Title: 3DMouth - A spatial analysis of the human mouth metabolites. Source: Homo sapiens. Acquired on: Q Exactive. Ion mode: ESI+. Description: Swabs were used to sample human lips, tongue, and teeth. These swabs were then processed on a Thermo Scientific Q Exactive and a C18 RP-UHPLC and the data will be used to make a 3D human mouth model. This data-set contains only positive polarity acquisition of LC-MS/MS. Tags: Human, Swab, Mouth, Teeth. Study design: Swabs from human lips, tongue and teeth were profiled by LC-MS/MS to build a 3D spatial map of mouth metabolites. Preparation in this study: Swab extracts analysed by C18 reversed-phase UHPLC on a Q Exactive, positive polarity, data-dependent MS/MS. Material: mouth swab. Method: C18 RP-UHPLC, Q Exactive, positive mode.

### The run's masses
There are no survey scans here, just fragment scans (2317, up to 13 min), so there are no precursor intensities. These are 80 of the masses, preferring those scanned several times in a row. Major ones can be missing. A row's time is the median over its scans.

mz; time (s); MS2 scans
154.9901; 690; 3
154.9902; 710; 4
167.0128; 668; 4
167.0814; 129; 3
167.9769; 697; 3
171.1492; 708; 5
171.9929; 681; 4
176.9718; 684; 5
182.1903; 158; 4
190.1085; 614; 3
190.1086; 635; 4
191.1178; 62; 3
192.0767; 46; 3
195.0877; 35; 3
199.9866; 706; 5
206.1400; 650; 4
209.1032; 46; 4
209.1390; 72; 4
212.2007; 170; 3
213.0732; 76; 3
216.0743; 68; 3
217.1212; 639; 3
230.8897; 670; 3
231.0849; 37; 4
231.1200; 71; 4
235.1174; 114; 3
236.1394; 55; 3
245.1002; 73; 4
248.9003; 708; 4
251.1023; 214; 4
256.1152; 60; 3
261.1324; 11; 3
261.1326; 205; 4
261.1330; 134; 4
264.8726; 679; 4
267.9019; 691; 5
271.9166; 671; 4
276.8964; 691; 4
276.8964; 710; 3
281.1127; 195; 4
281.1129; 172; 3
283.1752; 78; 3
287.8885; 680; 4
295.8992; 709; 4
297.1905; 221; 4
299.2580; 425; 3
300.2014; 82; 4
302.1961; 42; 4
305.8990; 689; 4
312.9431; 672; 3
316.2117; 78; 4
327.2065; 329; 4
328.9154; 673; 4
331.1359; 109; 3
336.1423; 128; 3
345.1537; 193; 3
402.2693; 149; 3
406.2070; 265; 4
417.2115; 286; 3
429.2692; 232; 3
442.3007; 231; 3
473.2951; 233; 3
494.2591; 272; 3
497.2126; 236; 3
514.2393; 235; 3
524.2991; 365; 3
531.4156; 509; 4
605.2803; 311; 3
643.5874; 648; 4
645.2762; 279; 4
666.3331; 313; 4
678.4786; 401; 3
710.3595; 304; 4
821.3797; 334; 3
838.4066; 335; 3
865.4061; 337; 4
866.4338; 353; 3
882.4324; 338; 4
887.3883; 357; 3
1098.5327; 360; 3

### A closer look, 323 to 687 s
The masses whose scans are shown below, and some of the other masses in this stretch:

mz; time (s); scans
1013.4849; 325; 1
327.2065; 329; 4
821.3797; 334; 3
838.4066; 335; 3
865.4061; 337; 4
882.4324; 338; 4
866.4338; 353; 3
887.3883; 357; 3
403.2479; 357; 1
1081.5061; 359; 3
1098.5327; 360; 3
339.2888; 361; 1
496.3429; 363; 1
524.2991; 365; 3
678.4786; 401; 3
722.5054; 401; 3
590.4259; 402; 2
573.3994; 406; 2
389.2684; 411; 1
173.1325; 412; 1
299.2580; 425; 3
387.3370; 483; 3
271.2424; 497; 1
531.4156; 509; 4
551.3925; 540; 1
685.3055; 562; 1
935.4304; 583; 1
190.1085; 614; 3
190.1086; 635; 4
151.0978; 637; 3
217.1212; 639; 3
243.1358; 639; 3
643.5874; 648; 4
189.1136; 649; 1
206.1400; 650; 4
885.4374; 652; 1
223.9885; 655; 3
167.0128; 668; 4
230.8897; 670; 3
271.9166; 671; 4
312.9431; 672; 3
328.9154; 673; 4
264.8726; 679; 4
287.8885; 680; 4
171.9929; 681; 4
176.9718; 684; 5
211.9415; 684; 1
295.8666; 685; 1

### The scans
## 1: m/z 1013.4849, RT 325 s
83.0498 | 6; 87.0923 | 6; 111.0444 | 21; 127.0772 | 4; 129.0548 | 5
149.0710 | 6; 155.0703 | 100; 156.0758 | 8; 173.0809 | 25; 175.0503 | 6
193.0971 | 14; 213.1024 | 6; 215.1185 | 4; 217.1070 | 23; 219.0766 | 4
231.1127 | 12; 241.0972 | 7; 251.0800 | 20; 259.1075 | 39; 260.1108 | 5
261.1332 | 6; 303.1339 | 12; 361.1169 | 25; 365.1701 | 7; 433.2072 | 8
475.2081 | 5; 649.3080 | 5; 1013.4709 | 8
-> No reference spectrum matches. Formula: undetermined. By mass alone: 111.0444 C6H7O2+, 87.0923 C4H11N2+, 83.0498 C5H7O+.

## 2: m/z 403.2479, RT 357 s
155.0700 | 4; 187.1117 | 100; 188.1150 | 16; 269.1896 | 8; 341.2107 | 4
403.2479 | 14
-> C24H35O5+; most likely C24H34O5 as [M+H]+. No structure assigned. Estimated probability 0.94. Likely class: Prenol lipids.
Fragment ions:
- 403.2479 precursor
- 269.1896 C19H25O+
- 187.1117 C13H15O+
Ranked candidates for C24H34O5 [M+H]+:
- CC(C)c1ccc2c(c1)C(=O)CC1C(C)(C(=O)OCCOCCO)CCCC21C (in silico) 18%
- other 82%

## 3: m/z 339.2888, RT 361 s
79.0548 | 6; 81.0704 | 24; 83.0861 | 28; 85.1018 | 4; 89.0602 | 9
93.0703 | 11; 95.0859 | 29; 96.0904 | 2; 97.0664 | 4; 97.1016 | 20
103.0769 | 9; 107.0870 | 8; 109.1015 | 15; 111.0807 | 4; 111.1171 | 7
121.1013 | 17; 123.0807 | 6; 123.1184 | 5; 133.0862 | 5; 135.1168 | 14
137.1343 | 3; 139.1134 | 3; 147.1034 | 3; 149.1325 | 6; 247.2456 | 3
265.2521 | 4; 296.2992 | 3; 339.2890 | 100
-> The ion is C21H39O3+. Estimated probability 1.00. Likely class: Glycerolipids. May be an in-source fragment.
Fragment ions:
- 339.2890 precursor
- 265.2521 C18H33O+
- 149.1325 C11H17+
- 135.1168 C10H15+
- 123.0807 C8H11O+
- 121.1013 C9H13+
- 111.1171 C8H15+
- 111.0807 C7H11O+
- 109.1015 C8H13+
- 97.1016 C7H13+
- 95.0859 C7H11+
- 93.0703 C7H9+
- 85.1018 C6H13+
- 83.0861 C6H11+
- 81.0704 C6H9+
- 79.0548 C6H7+

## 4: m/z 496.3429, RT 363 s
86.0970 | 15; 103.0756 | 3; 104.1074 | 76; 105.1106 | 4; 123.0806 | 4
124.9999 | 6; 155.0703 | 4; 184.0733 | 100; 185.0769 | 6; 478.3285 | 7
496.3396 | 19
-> The ion is C24H51NO7P+. Estimated probability 0.99. Likely class: Glycerophospholipids.
Fragment ions:
- 496.3396 precursor
- 478.3285 C24H49NO6P+
- 184.0733 C5H15NO4P+
- 124.9999 C2H6O4P+
- 104.1074 C5H14NO+
- 86.0970 C5H12N+

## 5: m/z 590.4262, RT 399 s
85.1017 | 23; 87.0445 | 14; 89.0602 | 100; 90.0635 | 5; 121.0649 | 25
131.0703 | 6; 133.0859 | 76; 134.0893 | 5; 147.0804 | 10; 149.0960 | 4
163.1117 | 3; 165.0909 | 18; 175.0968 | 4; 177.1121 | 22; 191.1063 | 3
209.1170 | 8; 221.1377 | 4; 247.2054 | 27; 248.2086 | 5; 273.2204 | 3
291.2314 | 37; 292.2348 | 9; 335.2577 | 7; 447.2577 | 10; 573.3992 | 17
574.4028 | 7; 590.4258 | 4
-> [M+NH4]+ of C31H56O9; a weak lead is CCCCCCCCCc1ccc(OCCOCCOCCOCCOCCOCCOCCOCCO)cc1 or something close to it. Estimated probability 0.52. Likely class: Phenol ethers.
Fragment ions:
- 590.4258 precursor
- 573.3992 C31H57O9+
- 447.2577 C22H39O9+
- 291.2314 C19H31O2+
- 247.2054 C17H27O+
- 209.1170 C12H17O3+
- 165.0909 C10H13O2+
- 149.0960 C10H13O+
- 147.0804 C10H11O+
- 131.0703 C6H11O3+
- 121.0649 C8H9O+
- 87.0445 C4H7O2+
- 85.1017 C6H13+
Ranked candidates for C31H56O9 [M+NH4]+:
- CCCCCCCCCc1ccc(OCCOCCOCCOCCOCCOCCOCCOCCO)cc1 30%
- CCCCCCC(C)(C)c1ccc(OCCOCCOCCOCCOCCOCCOCCOCCO)cc1 20%
- other 50%

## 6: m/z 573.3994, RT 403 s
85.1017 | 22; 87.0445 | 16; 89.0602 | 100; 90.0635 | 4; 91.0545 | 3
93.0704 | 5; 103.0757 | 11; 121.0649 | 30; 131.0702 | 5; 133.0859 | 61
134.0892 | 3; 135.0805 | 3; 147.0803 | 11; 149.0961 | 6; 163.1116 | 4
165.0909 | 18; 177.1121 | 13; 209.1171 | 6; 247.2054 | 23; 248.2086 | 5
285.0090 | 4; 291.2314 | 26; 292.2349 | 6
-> Elutes with scan 5, and together they fit one molecule, C31H56O9, as [M+NH4]+ there and [M+H]+ here. That would make the ion C31H57O9+.
Fragment ions:
- 291.2314 C19H31O2+
- 247.2054 C17H27O+
- 209.1171 C12H17O3+
- 165.0909 C10H13O2+
- 149.0961 C10H13O+
- 147.0803 C10H11O+
- 131.0702 C6H11O3+
- 121.0649 C8H9O+
- 103.0757 C5H11O2+
- 93.0704 C7H9+
- 87.0445 C4H7O2+
- 85.1017 C6H13+

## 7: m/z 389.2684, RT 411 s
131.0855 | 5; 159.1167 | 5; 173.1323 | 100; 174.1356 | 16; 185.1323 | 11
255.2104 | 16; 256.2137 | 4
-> C24H37O4+; most likely C24H36O4 as [M+H]+. No structure assigned. Estimated probability 1.00. Likely class: Prenol lipids.
Fragment ions:
- 255.2104 C19H27+
- 185.1323 C14H17+
- 173.1323 C13H17+
- 159.1167 C12H15+
- 131.0855 C10H11+
Ranked candidates for C24H36O4 [M+H]+:
- CC(C)c1ccc2c(c1)CCC1C(C)(C(=O)OCCOCCO)CCCC21C 48%
- CC(C)c1ccc2c(c1)CCC1CC(C)(C(=O)OCCOCCO)CCC21C 10%
- other 42%

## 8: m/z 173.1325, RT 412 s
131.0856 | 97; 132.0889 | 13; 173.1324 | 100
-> Best ion formula, uncertain: C13H17+. Estimated probability 0.85.
Fragment ions:
- 173.1324 precursor
- 131.0856 C10H11+

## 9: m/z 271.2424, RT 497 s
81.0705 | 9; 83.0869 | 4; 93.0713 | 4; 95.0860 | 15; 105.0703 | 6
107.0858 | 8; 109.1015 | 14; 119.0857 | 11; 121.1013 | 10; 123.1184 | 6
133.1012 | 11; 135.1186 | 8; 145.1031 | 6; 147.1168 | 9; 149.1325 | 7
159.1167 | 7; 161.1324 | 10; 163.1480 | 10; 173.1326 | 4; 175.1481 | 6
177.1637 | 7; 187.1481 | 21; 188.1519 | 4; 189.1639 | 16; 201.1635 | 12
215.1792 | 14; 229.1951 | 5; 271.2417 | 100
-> The ion is C20H31+. Estimated probability 1.00.
Fragment ions:
- 271.2417 precursor
- 229.1951 C17H25+
- 215.1792 C16H23+
- 201.1635 C15H21+
- 189.1639 C14H21+
- 187.1481 C14H19+
- 177.1637 C13H21+
- 175.1481 C13H19+
- 173.1326 C13H17+
- 163.1480 C12H19+
- 161.1324 C12H17+
- 159.1167 C12H15+
- 149.1325 C11H17+
- 147.1168 C11H15+
- 121.1013 C9H13+
- 119.0857 C9H11+
- 109.1015 C8H13+
- 107.0858 C8H11+
- 105.0703 C8H9+
- 95.0860 C7H11+
- 81.0705 C6H9+

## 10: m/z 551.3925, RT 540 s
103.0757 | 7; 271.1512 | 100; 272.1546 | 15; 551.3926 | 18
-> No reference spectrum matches. Tentative formulas, best first: C30H56NaO7+, score 0.30. By mass alone: 103.0757 C5H11O2+.

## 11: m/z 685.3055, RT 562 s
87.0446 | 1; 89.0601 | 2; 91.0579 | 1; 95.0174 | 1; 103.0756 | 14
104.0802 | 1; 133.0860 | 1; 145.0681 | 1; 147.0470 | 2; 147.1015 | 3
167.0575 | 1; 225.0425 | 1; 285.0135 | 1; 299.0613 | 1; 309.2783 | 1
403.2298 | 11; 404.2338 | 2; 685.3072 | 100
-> Best formula C36H41FN8O3S as [M+H]+; not identified further.
Fragment ions:
- 685.3072 precursor
- 147.1015 C7H15O3+
- 147.0470 C6H11O2S+
- 145.0681 C7H13OS+
- 103.0756 C5H11O2+
- 95.0174 C2H7O2S+
- 91.0579 C4H11S+
- 87.0446 C4H7O2+

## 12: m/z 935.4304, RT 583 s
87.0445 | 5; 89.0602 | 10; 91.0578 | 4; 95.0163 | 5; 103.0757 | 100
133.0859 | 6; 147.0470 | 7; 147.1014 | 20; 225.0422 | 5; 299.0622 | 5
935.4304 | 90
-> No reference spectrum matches. Formula: undetermined. By mass alone: 103.0757 C5H11O2+, 89.0602 C4H9O2+.

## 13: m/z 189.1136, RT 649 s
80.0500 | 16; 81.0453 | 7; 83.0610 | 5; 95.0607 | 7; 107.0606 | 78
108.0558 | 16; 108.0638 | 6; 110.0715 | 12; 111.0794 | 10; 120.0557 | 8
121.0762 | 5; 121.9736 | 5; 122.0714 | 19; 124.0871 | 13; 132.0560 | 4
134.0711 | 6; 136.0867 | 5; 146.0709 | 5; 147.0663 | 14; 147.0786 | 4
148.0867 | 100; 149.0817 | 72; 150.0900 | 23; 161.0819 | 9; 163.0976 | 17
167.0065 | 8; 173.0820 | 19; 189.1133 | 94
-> Best ion formula, uncertain: C10H13N4+. Estimated probability 0.88.
Fragment ions:
- 189.1133 precursor
- 173.0820 C9H9N4+
- 163.0976 C8H11N4+
- 161.0819 C8H9N4+
- 150.0900 C7H10N4+•
- 149.0817 C7H9N4+
- 148.0867 C8H10N3+
- 147.0663 C7H7N4+
- 146.0709 C8H8N3+
- 136.0867 C7H10N3+
- 134.0711 C7H8N3+
- 132.0560 C7H6N3+
- 124.0871 C6H10N3+
- 122.0714 C6H8N3+
- 121.0762 C7H9N2+
- 120.0557 C6H6N3+
- 110.0715 C5H8N3+
- 108.0558 C5H6N3+
- 107.0606 C6H7N2+
- 95.0607 C5H7N2+
- 83.0610 C4H7N2+
- 81.0453 C4H5N2+
- 80.0500 C5H6N+

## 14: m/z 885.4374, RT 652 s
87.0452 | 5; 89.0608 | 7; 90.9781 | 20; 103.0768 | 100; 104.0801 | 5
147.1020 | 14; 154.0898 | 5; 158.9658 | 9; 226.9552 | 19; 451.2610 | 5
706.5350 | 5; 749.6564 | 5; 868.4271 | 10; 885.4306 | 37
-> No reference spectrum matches. Formula: undetermined. By mass alone: 147.1020 C7H15O3+, 89.0608 C4H9O2+.

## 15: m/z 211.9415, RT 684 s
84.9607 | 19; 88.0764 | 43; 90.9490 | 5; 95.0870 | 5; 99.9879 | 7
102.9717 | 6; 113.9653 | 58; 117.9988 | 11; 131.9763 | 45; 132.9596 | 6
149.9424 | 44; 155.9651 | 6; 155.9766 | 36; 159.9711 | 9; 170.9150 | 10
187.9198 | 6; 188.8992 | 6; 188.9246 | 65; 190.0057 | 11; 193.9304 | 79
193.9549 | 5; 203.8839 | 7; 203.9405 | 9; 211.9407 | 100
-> Reads as inorganic or metal-containing ion. Estimated probability 0.65.

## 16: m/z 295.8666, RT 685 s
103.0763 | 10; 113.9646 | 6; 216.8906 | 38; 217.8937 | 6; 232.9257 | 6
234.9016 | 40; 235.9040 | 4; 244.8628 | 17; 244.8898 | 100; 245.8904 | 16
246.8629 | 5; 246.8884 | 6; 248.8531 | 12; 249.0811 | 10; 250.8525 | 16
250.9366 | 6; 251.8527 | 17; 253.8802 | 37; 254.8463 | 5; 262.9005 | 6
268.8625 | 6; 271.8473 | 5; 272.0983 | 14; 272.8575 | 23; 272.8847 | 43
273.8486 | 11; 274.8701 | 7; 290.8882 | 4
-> Reads as inorganic or metal-containing ion. Estimated probability 0.80.

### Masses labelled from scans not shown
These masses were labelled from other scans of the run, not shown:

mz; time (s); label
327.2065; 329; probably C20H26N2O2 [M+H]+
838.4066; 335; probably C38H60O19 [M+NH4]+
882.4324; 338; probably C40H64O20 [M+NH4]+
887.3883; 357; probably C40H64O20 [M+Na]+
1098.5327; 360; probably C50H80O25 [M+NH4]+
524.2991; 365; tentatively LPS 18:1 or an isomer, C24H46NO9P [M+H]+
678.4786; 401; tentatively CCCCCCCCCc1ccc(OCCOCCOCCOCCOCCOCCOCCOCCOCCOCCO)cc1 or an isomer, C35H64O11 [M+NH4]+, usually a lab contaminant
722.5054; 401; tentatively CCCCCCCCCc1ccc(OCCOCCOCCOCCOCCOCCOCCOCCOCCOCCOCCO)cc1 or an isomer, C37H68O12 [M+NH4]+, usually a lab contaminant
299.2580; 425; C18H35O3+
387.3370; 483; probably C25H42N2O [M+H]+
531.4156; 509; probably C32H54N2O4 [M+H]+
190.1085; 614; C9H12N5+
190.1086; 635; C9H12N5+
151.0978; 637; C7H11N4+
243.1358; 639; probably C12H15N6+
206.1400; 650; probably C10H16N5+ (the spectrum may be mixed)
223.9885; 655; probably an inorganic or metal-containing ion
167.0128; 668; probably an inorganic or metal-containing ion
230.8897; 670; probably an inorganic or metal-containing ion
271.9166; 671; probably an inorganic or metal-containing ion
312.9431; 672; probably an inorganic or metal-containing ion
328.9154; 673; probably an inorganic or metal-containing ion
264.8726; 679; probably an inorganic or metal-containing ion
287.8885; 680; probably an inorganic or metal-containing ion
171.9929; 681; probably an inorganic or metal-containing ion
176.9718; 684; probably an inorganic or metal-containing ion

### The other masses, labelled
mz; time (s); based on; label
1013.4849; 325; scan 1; not assigned
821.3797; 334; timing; probably [M+H]+ of the molecule that gives 838.4066 (C38H60O19)
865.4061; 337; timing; probably [M+H]+ of the molecule that gives 882.4324 (C40H64O20)
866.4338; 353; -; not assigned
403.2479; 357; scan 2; probably C24H34O5 [M+H]+
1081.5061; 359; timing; probably [M+H]+ of the molecule that gives 1098.5327 (C50H80O25)
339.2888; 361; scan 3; C21H39O3+
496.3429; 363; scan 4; C24H51NO7P+
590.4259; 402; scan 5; tentatively CCCCCCCCCc1ccc(OCCOCCOCCOCCOCCOCCOCCOCCO)cc1 or an isomer, C31H56O9 [M+NH4]+, usually a lab contaminant
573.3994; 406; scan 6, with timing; probably [M+H]+ of the molecule that gives 590.4259 (tentatively CCCCCCCCCc1ccc(OCCOCCOCCOCCOCCOCCOCCOCCO)cc1 or an isomer), usually a lab contaminant
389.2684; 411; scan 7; probably C24H36O4 [M+H]+
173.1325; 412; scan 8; tentatively C13H17+
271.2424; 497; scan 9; C20H31+
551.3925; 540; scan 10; not assigned
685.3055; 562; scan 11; probably C36H41FN8O3S [M+H]+
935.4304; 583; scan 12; not assigned
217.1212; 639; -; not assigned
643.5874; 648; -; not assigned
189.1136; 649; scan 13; tentatively C10H13N4+
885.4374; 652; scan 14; not assigned
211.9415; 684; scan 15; probably an inorganic or metal-containing ion
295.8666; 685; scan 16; probably an inorganic or metal-containing ion

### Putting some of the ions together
- At 335 s, 2 masses probably come from one molecule, C38H60O19: 838.4066 [M+NH4]+ and 821.3797 [M+H]+.
- At 338 s, 2 masses probably come from one molecule, C40H64O20: 882.4324 [M+NH4]+ and 865.4061 [M+H]+.
- At 360 s, 2 masses probably come from one molecule, C50H80O25: 1098.5327 [M+NH4]+ and 1081.5061 [M+H]+.
- At 402 s, 2 masses probably come from one molecule, tentatively CCCCCCCCCc1ccc(OCCOCCOCCOCCOCCOCCOCCOCCO)cc1 or an isomer (C31H56O9), usually a lab contaminant: 590.4259 [M+NH4]+ and 573.3994 [M+H]+.